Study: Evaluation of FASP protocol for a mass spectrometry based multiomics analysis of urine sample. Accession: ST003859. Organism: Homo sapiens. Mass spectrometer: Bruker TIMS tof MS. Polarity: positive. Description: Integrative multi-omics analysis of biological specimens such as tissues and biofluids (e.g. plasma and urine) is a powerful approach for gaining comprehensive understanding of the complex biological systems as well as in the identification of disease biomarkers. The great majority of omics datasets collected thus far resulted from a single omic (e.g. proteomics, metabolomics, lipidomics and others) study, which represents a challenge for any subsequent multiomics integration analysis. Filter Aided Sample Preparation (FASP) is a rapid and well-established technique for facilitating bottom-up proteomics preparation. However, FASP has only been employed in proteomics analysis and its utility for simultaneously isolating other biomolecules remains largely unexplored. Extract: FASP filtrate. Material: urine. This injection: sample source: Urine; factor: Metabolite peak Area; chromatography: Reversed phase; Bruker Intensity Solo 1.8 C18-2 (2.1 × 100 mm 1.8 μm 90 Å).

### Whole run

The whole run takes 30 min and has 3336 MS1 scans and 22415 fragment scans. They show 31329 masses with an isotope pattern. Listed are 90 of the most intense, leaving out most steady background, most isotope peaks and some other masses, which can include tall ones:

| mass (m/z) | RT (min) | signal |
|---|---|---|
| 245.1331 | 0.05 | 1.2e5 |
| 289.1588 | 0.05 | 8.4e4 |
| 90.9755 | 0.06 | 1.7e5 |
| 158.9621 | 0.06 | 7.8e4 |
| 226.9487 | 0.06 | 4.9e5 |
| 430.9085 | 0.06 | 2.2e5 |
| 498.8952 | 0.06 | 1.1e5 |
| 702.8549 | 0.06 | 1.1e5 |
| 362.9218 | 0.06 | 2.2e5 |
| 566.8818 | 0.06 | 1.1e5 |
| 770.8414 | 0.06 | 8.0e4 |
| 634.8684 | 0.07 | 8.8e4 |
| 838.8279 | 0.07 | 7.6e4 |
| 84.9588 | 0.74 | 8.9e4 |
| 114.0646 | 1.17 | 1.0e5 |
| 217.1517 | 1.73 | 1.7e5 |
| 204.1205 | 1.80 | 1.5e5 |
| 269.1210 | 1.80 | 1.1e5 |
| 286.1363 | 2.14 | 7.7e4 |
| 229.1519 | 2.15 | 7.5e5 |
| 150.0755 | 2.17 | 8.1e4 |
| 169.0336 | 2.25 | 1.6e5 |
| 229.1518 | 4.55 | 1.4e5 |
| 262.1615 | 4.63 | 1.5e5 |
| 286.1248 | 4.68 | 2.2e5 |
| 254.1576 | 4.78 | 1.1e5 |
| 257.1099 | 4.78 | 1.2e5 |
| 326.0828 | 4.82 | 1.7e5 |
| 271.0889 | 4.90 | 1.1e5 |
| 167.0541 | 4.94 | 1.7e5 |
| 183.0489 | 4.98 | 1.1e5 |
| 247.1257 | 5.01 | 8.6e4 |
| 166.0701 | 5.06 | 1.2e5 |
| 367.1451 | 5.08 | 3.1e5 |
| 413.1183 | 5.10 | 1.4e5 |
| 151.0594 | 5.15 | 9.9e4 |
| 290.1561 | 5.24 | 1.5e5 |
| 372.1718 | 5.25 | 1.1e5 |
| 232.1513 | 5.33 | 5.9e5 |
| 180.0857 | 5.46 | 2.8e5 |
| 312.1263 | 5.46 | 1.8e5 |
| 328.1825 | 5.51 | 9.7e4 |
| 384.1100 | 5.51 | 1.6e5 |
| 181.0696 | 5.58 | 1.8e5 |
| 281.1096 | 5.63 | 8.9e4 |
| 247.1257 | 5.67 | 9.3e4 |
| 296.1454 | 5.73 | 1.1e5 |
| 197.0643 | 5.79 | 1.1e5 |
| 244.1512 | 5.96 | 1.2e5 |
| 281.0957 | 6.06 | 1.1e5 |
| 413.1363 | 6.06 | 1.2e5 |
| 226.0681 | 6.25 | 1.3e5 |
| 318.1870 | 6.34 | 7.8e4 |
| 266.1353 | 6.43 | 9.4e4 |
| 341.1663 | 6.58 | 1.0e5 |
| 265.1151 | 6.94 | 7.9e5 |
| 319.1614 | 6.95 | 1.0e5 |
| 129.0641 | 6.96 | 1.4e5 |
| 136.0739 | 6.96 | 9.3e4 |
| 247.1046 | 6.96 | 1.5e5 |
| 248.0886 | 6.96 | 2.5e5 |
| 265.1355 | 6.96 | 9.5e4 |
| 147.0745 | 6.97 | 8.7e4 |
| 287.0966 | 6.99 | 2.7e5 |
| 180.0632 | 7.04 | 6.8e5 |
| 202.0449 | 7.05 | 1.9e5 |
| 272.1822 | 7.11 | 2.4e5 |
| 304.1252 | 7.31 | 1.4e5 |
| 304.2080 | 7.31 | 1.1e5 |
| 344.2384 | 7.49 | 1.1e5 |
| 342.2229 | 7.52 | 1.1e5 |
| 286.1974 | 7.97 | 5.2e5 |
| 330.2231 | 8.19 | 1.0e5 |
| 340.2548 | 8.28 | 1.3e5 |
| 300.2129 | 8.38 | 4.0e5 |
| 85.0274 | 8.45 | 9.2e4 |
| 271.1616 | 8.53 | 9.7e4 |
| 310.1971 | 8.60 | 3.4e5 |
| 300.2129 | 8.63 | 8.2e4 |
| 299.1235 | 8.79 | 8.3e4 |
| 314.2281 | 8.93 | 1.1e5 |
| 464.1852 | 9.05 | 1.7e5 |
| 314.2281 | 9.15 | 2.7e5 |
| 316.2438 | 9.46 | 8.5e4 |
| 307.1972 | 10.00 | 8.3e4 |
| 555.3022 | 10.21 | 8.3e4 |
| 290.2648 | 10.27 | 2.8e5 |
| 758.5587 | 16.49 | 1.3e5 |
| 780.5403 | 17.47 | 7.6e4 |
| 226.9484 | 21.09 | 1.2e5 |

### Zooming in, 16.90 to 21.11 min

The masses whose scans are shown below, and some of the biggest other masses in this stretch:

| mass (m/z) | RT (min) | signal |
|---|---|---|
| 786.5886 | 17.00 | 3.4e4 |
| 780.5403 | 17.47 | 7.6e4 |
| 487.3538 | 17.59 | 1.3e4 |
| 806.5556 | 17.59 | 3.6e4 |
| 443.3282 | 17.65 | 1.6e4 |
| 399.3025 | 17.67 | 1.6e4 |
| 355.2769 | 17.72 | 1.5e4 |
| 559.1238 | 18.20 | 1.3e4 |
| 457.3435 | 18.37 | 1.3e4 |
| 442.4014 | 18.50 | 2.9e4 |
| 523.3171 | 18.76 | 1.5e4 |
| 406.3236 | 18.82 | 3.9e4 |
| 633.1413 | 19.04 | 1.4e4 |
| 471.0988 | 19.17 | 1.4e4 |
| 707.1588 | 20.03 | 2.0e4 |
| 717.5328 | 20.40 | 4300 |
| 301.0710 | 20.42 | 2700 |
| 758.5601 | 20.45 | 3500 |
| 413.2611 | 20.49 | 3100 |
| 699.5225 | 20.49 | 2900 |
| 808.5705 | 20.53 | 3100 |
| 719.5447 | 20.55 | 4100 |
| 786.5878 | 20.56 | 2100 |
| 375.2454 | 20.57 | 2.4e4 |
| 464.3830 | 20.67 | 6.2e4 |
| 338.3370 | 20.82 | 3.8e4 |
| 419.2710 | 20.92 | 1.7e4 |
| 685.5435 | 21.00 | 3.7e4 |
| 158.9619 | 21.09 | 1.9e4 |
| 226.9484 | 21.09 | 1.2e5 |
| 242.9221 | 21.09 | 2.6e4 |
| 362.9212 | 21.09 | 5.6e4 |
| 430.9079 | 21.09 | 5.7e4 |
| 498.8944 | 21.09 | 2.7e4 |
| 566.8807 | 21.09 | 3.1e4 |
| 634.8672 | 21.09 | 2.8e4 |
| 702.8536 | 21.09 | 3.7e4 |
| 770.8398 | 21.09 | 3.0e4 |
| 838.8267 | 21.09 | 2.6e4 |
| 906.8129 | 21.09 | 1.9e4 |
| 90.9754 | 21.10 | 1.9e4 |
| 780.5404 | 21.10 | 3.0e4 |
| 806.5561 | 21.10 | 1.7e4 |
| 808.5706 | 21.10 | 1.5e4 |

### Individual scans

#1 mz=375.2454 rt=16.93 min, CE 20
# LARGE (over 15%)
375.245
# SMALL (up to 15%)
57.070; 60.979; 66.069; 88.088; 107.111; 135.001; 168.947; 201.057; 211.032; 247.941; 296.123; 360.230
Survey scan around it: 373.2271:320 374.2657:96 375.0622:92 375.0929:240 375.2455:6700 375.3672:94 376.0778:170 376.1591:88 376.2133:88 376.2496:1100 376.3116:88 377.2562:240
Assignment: By mass alone: 88.088 C3H10N3+, 57.070 C4H9+.

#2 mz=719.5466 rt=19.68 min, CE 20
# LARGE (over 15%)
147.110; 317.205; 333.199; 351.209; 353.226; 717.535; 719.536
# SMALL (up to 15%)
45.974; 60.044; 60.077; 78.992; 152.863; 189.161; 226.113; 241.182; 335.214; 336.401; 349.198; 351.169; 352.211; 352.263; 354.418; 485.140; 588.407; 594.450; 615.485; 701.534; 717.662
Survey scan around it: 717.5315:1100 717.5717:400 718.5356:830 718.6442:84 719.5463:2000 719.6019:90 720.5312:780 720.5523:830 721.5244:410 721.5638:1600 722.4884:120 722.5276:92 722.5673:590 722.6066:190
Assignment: Level 4: C39H68F2N8O2 | [M+H]+.
Peaks:
  60.044 C2H6NO+
  189.161 C14H21+
  226.113 C11H14F2N3+
  588.407 C33H52F2N5O2+
  701.534 C39H67F2N8O+

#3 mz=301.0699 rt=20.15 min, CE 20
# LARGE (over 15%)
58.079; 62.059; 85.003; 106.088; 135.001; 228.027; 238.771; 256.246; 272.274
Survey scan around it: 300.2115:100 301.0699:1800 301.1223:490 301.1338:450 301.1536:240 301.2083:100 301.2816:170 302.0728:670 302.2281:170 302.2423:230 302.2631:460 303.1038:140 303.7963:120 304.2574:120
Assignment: By mass alone: 106.088 C4H12NO2+, 62.059 C2H8NO+.

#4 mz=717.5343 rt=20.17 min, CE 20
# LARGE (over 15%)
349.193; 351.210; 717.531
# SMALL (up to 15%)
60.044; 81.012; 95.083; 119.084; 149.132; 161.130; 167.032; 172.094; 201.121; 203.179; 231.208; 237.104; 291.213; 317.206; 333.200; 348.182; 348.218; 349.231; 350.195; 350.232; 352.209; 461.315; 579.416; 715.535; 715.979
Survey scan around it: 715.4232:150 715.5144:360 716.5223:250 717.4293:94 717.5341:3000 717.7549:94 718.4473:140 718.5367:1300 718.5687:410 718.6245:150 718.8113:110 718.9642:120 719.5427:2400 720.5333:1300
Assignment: By mass alone: 149.132 C11H17+, 60.044 C2H6NO+.

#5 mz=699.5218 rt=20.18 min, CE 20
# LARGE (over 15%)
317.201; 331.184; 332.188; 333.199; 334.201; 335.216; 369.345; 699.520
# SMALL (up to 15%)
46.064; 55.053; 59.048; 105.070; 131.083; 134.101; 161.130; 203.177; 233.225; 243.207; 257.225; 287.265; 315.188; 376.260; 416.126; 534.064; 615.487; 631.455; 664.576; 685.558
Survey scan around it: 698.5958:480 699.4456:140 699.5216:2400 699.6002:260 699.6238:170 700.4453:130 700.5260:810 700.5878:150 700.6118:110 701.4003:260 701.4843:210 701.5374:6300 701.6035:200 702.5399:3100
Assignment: By mass alone: 59.048 C3H7O+, 55.053 C4H7+, 46.064 C2H8N+.

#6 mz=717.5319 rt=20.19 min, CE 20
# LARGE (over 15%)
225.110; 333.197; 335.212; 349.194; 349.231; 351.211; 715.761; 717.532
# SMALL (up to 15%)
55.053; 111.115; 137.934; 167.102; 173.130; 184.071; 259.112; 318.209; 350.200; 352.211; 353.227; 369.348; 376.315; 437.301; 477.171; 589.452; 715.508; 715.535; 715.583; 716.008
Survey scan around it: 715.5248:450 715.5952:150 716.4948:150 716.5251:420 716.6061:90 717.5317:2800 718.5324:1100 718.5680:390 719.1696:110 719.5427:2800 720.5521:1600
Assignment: By mass alone: 111.115 C8H15+, 55.053 C4H7+.

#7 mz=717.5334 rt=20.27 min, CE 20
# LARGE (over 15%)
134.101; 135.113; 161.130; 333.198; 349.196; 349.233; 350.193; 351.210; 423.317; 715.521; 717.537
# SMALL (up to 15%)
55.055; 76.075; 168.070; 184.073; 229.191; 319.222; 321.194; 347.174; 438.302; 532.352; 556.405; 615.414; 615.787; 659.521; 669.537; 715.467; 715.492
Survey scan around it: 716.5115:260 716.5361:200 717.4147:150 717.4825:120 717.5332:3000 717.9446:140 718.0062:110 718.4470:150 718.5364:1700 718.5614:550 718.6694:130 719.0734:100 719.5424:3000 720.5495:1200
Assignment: Neutral losses: CH4S to 669.537. By mass alone: 76.075 C3H10NO+, 55.055 C4H7+.

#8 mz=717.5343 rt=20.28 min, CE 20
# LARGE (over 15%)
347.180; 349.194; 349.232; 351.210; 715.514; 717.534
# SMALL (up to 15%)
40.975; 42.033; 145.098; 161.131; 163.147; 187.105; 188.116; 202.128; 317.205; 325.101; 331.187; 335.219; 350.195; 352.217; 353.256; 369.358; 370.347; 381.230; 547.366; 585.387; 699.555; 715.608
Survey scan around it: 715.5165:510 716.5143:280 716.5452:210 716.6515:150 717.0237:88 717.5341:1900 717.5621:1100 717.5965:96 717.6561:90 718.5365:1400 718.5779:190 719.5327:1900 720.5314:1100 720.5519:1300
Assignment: By mass alone: 42.033 C2H4N+. Candidate ion formulas, none certain: C42H73N2O7+, score 0.28.

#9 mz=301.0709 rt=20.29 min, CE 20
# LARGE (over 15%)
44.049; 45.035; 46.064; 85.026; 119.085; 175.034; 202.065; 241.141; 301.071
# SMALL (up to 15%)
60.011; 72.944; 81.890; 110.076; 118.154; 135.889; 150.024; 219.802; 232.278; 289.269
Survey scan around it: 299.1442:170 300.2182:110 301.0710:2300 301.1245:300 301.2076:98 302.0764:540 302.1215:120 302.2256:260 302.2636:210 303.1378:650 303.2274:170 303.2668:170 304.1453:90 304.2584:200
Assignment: By mass alone: 46.064 C2H8N+, 45.035 C2H5O+, 44.049 C2H6N+.

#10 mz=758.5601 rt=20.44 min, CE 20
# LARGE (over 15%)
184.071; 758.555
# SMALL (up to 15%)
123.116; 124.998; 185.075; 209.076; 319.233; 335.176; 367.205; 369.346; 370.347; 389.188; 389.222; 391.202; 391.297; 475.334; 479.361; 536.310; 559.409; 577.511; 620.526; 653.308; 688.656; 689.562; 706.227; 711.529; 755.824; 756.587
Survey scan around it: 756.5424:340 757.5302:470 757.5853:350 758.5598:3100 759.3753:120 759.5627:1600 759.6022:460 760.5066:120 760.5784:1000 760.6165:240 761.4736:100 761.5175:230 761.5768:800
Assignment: Fragments are those of a phosphatidylcholine. Mass fits PC 34:2, C42H80NO8P, as [M+H]+.
Peaks:
  124.998 C2H6O4P+
  184.071 C5H15NO4P+
  369.346 C27H45+

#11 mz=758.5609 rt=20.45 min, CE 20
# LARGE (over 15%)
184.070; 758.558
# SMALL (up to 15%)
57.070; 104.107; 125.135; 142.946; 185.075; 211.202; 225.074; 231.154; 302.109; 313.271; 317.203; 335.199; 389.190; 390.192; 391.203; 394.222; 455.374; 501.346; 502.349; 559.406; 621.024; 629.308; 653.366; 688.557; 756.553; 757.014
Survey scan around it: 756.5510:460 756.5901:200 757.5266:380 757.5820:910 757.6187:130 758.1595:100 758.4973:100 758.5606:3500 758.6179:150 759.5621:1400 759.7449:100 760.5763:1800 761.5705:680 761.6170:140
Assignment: Level 3: PC 34:2 | C42H80NO8P | [M+H]+.
Peaks:
  57.070 C4H9+
  104.107 C5H14NO+
  184.070 C5H15NO4P+
  313.271 C19H37O3+
  559.406 C31H60O6P+
  688.557 C39H79NO6P+
  758.558 C42H81NO8P+ precursor

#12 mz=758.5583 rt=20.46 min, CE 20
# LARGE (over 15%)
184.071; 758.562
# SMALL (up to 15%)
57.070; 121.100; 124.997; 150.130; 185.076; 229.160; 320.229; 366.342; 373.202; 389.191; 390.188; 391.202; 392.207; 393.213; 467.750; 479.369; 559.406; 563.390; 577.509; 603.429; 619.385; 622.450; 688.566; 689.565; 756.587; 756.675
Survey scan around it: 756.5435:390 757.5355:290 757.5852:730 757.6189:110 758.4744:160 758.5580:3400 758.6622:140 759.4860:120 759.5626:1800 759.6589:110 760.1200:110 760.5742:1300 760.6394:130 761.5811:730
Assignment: Ion C42H81NO8P+, likely [M+H]+ of C42H80NO8P; structure open. Class: Glycerophospholipids.
Peaks:
  121.100 C9H13+
  184.071 C5H15NO4P+
  479.369 C29H51O5+
  559.406 C31H60O6P+
  758.562 C42H81NO8P+ precursor

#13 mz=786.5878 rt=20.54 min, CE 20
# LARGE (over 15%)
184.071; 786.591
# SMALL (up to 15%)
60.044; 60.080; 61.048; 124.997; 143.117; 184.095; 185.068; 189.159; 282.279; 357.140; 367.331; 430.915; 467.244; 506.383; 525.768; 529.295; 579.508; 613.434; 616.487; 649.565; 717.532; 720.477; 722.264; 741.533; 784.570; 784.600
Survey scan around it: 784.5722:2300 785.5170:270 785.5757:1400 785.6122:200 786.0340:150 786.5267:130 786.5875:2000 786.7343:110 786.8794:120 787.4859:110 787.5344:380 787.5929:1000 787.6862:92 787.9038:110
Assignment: Best ion formula, uncertain: C44H85NO8P+.
Peaks:
  60.044 C2H6NO+
  184.071 C5H15NO4P+
  184.095 C9H14NO3+
  282.279 C18H36NO+
  579.508 C33H72O5P+
  786.591 C44H85NO8P+ precursor

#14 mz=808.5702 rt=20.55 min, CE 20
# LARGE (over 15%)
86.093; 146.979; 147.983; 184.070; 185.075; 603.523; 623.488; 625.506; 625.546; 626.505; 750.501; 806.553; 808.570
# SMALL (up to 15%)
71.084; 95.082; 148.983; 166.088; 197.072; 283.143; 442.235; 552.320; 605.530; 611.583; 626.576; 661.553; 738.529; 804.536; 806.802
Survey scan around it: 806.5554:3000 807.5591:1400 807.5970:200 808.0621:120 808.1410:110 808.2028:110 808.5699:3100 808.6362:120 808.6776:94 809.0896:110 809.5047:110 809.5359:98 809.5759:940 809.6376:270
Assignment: Best ion formula, uncertain: C44H84NNaO8P+. Class: Glycerophospholipids. This ion alone may not settle the call.
Peaks:
  71.084 C5H11+
  750.501 C40H74NNaO8P+
  808.570 C44H84NNaO8P+ precursor

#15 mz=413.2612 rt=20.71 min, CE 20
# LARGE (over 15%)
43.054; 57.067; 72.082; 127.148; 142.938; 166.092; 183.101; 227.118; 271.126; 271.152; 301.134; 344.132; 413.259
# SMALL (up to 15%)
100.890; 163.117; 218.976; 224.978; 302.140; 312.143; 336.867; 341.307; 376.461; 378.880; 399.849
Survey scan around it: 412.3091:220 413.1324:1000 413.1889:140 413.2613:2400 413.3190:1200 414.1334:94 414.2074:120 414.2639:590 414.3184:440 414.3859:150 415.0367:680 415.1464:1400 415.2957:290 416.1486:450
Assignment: By mass alone: 127.148 C9H19+, 72.082 C4H10N+, 43.054 C3H7+. The spectrum may be mixed.

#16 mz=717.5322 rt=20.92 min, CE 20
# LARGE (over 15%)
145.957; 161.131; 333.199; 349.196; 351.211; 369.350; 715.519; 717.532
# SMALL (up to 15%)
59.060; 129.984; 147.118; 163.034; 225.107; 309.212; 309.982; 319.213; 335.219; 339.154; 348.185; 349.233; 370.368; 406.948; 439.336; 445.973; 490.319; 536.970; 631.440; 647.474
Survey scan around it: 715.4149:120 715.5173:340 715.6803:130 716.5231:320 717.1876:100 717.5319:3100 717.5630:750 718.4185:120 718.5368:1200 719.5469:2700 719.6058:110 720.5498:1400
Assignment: By mass alone: 59.060 C2H7N2+.

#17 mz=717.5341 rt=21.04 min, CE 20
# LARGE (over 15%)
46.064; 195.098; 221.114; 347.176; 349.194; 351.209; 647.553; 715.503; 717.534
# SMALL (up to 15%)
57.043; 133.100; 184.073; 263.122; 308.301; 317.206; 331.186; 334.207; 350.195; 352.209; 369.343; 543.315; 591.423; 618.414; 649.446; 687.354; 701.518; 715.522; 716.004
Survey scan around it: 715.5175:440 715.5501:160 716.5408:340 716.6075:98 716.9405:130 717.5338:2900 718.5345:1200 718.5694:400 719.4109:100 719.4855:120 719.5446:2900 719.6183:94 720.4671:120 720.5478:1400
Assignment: By mass alone: 57.043 C2H5N2+, 46.064 C2H8N+.

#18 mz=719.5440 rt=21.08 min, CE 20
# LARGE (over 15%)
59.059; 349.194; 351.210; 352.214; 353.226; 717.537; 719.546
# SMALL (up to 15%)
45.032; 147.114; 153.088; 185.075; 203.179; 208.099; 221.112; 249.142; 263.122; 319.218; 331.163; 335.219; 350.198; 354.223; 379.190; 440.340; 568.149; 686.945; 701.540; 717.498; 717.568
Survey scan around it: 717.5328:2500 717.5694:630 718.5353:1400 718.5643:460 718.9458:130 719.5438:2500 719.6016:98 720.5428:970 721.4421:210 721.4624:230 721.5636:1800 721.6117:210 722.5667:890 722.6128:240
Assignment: By mass alone: 59.059 C2H7N2+, 45.032 C2H5O+.

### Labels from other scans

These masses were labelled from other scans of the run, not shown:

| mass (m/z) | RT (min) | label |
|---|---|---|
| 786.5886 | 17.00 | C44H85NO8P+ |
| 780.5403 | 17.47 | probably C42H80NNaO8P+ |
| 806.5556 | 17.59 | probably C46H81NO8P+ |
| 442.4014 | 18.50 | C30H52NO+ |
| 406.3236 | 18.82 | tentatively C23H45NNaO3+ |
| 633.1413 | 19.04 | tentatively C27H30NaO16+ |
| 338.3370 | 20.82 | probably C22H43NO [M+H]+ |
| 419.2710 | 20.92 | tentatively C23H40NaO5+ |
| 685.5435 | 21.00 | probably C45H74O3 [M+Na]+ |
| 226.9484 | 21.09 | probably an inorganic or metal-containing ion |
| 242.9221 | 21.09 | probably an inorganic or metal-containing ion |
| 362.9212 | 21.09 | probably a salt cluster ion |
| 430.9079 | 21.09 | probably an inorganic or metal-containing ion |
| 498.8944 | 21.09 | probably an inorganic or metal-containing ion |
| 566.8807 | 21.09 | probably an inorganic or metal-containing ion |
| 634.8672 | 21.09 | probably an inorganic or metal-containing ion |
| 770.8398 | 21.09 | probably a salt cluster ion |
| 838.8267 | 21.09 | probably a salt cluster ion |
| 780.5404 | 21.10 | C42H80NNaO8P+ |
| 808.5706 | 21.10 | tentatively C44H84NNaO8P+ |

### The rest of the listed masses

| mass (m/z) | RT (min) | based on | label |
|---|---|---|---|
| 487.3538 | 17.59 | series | probably a PEG-type polymer or detergent, one of a series 44.026 Da apart in neutral mass |
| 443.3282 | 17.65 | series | probably a PEG-type polymer or detergent, one of a series 44.026 Da apart in neutral mass |
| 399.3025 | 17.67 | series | probably a PEG-type polymer or detergent, one of a series 44.026 Da apart in neutral mass |
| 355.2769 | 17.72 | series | probably a PEG-type polymer or detergent, one of a series 44.026 Da apart in neutral mass |
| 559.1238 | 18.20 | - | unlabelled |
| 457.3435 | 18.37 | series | probably a PEG-type polymer or detergent, one of a series 44.026 Da apart in neutral mass |
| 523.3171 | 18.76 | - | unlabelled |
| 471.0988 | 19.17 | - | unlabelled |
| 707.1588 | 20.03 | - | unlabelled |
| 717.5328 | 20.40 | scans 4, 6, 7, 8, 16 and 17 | unlabelled |
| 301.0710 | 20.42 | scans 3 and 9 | unlabelled |
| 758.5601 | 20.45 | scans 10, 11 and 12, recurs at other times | PC 34:2, C42H80NO8P [M+H]+ (perhaps background, or a peak's tail) |
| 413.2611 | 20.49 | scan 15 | unlabelled |
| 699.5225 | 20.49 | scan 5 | unlabelled |
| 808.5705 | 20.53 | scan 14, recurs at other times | tentatively C44H84NNaO8P+ (perhaps background, or a peak's tail) |
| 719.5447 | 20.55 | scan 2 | probably C39H68F2N8O2 [M+H]+ |
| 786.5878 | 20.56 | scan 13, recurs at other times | tentatively C44H85NO8P+ (perhaps background, or a peak's tail) |
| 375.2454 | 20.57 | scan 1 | unlabelled |
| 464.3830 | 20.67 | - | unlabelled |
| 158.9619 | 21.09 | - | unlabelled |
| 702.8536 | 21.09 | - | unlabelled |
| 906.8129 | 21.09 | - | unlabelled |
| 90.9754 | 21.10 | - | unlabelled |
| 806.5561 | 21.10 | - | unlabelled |